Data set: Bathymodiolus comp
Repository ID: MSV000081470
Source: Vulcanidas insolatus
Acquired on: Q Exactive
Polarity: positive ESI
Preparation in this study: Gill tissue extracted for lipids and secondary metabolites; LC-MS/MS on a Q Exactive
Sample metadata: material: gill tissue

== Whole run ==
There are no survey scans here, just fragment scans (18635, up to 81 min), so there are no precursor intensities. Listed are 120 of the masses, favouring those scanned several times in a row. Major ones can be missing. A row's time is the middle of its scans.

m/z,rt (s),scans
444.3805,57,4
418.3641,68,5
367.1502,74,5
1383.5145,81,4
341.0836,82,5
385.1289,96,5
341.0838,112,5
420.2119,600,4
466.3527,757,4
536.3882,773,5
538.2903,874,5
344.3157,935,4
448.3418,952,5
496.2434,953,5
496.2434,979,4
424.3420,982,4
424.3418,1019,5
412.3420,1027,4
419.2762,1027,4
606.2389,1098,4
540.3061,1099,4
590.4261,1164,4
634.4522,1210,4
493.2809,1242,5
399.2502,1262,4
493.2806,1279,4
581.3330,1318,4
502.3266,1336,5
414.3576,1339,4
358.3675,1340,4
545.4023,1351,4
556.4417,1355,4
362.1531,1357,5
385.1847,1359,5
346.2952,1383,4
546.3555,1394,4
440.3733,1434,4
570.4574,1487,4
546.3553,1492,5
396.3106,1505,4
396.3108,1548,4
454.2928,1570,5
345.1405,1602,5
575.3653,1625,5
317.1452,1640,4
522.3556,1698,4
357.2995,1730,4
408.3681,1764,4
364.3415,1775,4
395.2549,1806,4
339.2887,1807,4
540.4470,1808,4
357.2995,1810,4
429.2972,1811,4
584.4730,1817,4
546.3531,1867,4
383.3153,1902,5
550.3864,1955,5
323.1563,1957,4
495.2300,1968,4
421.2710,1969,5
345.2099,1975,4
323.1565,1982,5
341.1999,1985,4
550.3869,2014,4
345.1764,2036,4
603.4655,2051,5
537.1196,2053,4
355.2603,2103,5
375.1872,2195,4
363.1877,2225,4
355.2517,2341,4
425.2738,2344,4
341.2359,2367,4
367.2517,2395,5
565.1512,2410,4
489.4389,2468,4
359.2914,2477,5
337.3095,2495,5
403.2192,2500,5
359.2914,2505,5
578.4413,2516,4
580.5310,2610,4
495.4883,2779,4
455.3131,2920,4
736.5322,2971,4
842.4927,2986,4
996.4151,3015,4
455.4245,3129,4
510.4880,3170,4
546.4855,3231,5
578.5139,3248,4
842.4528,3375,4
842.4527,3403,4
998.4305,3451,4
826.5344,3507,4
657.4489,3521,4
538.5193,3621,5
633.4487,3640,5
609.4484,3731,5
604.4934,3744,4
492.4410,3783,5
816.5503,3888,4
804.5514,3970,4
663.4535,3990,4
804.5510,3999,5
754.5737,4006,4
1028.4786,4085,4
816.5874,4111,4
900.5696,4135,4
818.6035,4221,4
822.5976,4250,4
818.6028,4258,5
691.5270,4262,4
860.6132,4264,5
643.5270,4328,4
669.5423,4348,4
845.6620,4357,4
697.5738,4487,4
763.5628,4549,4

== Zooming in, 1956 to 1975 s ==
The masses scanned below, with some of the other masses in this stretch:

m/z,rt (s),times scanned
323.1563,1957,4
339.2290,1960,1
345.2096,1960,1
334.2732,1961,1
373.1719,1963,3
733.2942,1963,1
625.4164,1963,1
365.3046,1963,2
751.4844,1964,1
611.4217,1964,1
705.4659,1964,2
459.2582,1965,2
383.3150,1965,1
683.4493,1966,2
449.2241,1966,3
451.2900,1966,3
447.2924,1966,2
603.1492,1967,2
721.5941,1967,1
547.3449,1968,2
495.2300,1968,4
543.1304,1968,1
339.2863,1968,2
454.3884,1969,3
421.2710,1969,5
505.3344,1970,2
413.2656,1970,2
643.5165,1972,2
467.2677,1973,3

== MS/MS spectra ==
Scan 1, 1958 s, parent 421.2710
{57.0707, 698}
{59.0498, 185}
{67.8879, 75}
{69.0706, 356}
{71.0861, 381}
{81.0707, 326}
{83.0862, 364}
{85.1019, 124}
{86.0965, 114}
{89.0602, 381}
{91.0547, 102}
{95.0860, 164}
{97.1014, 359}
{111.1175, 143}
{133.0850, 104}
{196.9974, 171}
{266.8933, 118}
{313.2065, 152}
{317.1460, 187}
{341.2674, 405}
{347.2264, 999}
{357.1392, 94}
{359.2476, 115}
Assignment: Low-mass fragments fit 111.1175 C8H15+, 97.1014 C7H13+, 95.0860 C7H11+, 91.0547 C7H7+, 89.0602 C4H9O2+, 86.0965 C5H12N+, 85.1019 C6H13+, 83.0862 C6H11+, 81.0707 C6H9+, 71.0861 C5H11+, 69.0706 C5H9+, 59.0498 C3H7O+.

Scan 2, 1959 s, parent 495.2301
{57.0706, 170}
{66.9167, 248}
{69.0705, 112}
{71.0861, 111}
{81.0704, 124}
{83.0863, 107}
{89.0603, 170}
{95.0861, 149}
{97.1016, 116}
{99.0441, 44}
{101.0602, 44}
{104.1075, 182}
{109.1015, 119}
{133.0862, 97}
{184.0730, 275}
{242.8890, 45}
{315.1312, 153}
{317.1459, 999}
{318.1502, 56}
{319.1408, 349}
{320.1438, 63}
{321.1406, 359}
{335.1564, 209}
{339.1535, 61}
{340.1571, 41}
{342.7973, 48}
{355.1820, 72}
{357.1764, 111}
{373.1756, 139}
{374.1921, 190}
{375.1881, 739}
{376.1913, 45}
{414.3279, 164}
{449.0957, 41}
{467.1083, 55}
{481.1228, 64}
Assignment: Low-mass fragments fit 133.0862 C6H13O3+, 109.1015 C8H13+, 104.1075 C5H14NO+, 97.1016 C7H13+, 95.0861 C7H11+, 89.0603 C4H9O2+, 81.0704 C6H9+, 71.0861 C5H11+, 69.0705 C5H9+, 57.0706 C4H9+.

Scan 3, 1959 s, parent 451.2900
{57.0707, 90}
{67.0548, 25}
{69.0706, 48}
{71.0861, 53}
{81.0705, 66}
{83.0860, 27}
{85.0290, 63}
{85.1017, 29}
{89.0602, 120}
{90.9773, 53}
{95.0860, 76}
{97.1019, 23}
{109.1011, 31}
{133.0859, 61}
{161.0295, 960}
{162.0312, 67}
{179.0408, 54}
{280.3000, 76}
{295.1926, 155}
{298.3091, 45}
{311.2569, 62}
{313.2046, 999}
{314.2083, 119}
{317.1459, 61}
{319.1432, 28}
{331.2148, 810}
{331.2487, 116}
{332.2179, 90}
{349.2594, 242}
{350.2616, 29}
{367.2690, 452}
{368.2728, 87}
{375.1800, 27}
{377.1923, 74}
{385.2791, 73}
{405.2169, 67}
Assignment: Low-mass fragments fit 133.0859 C6H13O3+, 95.0860 C7H11+, 89.0602 C4H9O2+, 85.0290 C4H5O2+, 81.0705 C6H9+, 71.0861 C5H11+.

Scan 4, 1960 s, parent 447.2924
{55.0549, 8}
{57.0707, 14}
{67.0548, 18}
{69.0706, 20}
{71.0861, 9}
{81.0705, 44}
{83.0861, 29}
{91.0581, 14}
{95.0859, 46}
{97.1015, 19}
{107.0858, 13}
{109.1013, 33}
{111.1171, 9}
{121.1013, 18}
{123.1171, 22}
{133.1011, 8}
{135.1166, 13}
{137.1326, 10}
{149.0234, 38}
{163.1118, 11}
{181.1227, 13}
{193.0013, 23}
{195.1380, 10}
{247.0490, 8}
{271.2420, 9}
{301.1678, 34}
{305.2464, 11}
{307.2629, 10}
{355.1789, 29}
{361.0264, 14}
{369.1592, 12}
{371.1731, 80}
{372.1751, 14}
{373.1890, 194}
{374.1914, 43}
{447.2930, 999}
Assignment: Ion formula C21H44NaO8+; adduct and structure open. This ion alone may not settle the call.

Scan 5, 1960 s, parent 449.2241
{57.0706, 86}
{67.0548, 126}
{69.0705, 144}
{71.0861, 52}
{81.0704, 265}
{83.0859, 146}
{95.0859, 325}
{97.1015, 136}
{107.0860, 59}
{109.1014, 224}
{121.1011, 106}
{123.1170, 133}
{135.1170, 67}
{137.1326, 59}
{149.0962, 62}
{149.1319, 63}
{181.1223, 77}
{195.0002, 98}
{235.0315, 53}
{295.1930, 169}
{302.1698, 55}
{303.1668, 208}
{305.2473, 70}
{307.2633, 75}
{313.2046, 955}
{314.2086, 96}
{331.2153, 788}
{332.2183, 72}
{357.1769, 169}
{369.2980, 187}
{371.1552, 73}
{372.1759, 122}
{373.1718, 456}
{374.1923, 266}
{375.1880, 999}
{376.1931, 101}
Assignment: Losses from the precursor: C2H5NO2 to 374.1923, C6H10O4 to 303.1668. Low-mass fragments fit 149.0962 C10H13O+, 137.1326 C10H17+, 135.1170 C10H15+, 123.1170 C9H15+, 121.1011 C9H13+, 109.1014 C8H13+, 107.0860 C8H11+, 97.1015 C7H13+, 95.0859 C7H11+, 83.0859 C6H11+, 81.0704 C6H9+, 71.0861 C5H11+, 69.0705 C5H9+, 67.0548 C5H7+.

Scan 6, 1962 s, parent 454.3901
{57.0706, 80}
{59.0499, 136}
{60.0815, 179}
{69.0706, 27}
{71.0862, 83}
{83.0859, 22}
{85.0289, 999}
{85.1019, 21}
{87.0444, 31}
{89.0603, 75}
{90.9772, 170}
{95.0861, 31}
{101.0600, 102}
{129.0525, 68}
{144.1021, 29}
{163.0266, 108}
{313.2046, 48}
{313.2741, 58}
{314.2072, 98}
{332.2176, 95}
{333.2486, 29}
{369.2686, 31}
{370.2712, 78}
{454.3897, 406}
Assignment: Ion formula probably C27H52NO4+.
Annotated peaks:
m/z 454.3897 precursor
m/z 313.2741 C19H37O3+
m/z 101.0600 C5H9O2+
m/z 85.0289 C4H5O2+
m/z 71.0862 C5H11+
m/z 60.0815 C3H10N+
m/z 59.0499 C3H7O+
m/z 57.0706 C4H9+

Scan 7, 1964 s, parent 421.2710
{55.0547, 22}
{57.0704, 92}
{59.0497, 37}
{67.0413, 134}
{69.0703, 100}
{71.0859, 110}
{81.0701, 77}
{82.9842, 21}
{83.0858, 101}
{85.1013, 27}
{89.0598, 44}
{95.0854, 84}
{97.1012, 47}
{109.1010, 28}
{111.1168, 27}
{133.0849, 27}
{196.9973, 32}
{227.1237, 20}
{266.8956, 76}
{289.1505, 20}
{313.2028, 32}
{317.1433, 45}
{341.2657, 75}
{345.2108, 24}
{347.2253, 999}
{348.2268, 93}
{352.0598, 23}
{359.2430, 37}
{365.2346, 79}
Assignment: Ion formula probably C23H42KO4+. This ion alone may not settle the call.

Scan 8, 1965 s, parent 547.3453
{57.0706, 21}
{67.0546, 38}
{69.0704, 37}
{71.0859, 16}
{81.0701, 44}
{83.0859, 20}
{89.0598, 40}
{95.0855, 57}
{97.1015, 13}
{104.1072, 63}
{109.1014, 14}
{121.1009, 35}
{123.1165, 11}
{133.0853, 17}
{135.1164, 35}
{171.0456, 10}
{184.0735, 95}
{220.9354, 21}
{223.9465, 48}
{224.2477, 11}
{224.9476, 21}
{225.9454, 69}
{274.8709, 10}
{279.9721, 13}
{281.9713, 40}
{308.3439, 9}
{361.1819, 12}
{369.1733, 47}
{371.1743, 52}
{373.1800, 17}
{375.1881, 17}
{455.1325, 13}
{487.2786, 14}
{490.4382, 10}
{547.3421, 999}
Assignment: Low-mass fragments fit 109.1014 C8H13+, 104.1072 C5H14NO+, 97.1015 C7H13+, 95.0855 C7H11+, 89.0598 C4H9O2+, 83.0859 C6H11+, 81.0701 C6H9+, 71.0859 C5H11+, 69.0704 C5H9+, 67.0546 C5H7+, 57.0706 C4H9+.

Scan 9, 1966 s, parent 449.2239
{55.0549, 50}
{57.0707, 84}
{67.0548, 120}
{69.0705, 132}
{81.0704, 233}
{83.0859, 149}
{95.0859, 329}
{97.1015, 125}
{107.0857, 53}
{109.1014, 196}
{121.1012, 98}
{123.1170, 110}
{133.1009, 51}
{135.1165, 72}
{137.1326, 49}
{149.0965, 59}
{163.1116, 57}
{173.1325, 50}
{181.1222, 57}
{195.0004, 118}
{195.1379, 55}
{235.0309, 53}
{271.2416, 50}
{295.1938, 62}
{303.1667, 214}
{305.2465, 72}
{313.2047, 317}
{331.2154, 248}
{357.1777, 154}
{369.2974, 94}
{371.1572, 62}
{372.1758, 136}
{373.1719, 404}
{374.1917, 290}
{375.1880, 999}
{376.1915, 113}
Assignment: Losses from the precursor: C6H10O4 to 303.1667. Low-mass fragments fit 173.1325 C13H17+, 149.0965 C10H13O+, 123.1170 C9H15+, 121.1012 C9H13+, 109.1014 C8H13+, 107.0857 C8H11+, 97.1015 C7H13+, 95.0859 C7H11+, 83.0859 C6H11+, 81.0704 C6H9+, 69.0705 C5H9+, 67.0548 C5H7+, 55.0549 C4H7+.

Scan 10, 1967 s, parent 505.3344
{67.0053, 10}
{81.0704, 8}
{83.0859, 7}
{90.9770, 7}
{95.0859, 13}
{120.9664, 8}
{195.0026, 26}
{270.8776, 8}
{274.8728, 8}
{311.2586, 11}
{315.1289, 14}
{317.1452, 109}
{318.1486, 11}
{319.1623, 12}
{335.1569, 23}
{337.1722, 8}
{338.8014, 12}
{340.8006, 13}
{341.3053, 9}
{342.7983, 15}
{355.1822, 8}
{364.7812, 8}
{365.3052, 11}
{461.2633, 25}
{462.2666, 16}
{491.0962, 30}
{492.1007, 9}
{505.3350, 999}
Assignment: Ion formula C24H50NaO9+; adduct and structure open. This ion alone may not settle the call.

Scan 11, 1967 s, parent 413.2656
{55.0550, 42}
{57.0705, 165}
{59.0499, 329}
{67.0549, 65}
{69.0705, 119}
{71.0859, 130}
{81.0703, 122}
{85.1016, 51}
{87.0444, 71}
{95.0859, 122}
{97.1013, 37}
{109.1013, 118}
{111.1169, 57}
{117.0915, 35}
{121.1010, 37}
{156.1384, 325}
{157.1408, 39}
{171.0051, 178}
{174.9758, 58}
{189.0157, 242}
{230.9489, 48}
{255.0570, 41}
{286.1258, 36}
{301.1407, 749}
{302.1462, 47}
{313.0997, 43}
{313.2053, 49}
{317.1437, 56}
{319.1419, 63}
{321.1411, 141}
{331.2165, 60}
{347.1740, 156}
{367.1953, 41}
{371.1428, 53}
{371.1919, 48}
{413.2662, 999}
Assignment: C24H38NaO4+; most likely C24H38O4 as [M+Na]+. No structure assigned. Class: Benzene and substituted derivatives.
Annotated peaks:
m/z 413.2662 precursor
m/z 189.0157 C8H6NaO4+
m/z 121.1010 C9H13+
m/z 117.0915 C6H13O2+
m/z 111.1169 C8H15+
m/z 109.1013 C8H13+
m/z 97.1013 C7H13+
m/z 95.0859 C7H11+
m/z 87.0444 C4H7O2+
m/z 85.1016 C6H13+
m/z 81.0703 C6H9+
m/z 71.0859 C5H11+
m/z 69.0705 C5H9+
m/z 67.0549 C5H7+
m/z 59.0499 C3H7O+
m/z 57.0705 C4H9+
m/z 55.0550 C4H7+
Structure candidates for C24H38O4 [M+Na]+, most likely first:
Dioctyl Phthalate, CCCCCCCCOC(=O)c1ccccc1C(=O)OCCCCCCCC: 0.26
Diisooctyl phthalate, CC(C)CCCCCOC(=O)c1ccccc1C(=O)OCCCCCC(C)C: 0.19
CCCCCCC(C)OC(=O)c1ccccc1C(=O)OC(C)CCCCCC: 0.07
something else: 0.48

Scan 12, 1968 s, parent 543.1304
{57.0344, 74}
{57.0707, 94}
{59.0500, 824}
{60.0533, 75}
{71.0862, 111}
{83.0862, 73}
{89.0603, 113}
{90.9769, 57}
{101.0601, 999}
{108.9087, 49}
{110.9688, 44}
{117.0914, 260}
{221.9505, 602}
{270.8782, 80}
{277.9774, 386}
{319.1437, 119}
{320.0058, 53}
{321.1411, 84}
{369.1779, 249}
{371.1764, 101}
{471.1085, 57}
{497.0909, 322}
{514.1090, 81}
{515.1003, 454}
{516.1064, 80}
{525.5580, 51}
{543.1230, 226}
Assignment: Losses from the precursor: C2H4 to 515.1003, C2H6O to 497.0909. Low-mass fragments fit 117.0914 C6H13O2+, 101.0601 C5H9O2+, 89.0603 C4H9O2+, 83.0862 C6H11+, 71.0862 C5H11+.

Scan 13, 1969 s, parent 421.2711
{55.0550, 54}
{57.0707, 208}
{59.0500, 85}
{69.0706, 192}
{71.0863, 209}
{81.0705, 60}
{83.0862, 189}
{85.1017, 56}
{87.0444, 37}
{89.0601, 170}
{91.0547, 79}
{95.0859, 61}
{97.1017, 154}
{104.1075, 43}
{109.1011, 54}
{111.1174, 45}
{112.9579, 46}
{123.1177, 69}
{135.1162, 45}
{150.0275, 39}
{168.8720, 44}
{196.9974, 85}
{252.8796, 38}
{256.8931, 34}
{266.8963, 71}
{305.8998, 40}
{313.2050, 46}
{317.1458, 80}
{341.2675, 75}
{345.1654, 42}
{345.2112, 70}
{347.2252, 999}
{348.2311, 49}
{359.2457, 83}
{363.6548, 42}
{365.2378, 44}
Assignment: Ion formula C23H42KO4+; adduct and structure open. This ion alone may not settle the call.
Annotated peaks:
m/z 123.1177 C9H15+
m/z 111.1174 C8H15+
m/z 109.1011 C8H13+
m/z 97.1017 C7H13+
m/z 95.0859 C7H11+
m/z 91.0547 C7H7+
m/z 85.1017 C6H13+
m/z 83.0862 C6H11+
m/z 81.0705 C6H9+
m/z 71.0863 C5H11+
m/z 69.0706 C5H9+
m/z 59.0500 C3H7O+
m/z 57.0707 C4H9+
m/z 55.0550 C4H7+

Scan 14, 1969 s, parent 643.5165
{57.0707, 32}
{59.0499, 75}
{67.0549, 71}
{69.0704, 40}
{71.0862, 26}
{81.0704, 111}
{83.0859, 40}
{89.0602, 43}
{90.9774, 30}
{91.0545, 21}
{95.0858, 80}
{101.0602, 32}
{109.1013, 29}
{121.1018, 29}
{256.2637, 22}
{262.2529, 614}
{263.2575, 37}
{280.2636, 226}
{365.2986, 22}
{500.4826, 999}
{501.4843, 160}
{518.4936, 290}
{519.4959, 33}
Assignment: [M+H]+ of C36H71N2O5P; a weak lead is CCCCCCCCCC=CCCC=CC(O)C(COP(=O)(O)CCN)NC(=O)CCCCCCCCCCCCCCC or something close to it. Class: Sphingolipids.
Annotated peaks:
m/z 518.4936 C34H64NO2+
m/z 500.4826 C34H62NO+
m/z 280.2636 C18H34NO+
m/z 262.2529 C18H32N+
m/z 95.0858 C7H11+
m/z 83.0859 C6H11+
m/z 81.0704 C6H9+
m/z 67.0549 C5H7+
m/z 59.0499 C3H7O+
Structure candidates for C36H71N2O5P [M+H]+, most likely first:
CCCCCCCCCC=CCCC=CC(O)C(COP(=O)(O)CCN)NC(=O)CCCCCCCCCCCCCCC: 0.38
something else: 0.62

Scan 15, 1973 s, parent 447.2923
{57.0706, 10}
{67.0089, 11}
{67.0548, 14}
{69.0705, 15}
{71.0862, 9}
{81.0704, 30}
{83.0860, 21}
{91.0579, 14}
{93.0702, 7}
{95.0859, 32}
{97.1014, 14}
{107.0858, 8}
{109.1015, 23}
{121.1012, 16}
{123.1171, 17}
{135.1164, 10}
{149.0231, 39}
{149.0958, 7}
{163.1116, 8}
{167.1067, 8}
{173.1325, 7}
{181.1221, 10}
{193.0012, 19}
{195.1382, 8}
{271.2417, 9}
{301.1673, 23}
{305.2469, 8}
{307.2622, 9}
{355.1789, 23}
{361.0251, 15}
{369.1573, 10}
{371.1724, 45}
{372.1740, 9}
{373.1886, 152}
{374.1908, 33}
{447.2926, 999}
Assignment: Ion formula C21H44NaO8+; adduct and structure open. This ion alone may not settle the call.

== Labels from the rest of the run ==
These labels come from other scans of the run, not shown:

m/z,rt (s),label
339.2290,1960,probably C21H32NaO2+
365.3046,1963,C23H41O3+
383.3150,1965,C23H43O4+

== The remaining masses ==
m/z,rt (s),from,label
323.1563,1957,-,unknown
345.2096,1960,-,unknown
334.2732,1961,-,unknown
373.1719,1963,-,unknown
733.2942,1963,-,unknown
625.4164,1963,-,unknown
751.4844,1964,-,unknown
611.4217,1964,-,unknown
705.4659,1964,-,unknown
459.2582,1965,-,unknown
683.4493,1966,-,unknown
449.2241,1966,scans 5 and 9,unknown
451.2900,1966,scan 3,unknown
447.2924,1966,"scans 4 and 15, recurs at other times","probably C21H44NaO8+ (perhaps background, or a peak's tail)"
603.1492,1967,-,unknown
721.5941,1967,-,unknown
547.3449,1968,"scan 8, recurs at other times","unknown (perhaps background, or a peak's tail)"
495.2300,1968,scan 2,unknown
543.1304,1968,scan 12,unknown
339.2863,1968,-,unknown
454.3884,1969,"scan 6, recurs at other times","tentatively C27H52NO4+ (perhaps background, or a peak's tail)"
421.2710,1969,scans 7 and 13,tentatively C23H42KO4+
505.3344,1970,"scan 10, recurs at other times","probably C24H50NaO9+ (perhaps background, or a peak's tail)"
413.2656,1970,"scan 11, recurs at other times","probably C24H38O4 [M+Na]+ (perhaps background, or a peak's tail)"
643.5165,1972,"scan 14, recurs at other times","tentatively CCCCCCCCCC=CCCC=CC(O)C(COP(=O)(O)CCN)NC(=O)CCCCCCCCCCCCCCC or an isomer, C36H71N2O5P [M+H]+ (perhaps background, or a peak's tail)"
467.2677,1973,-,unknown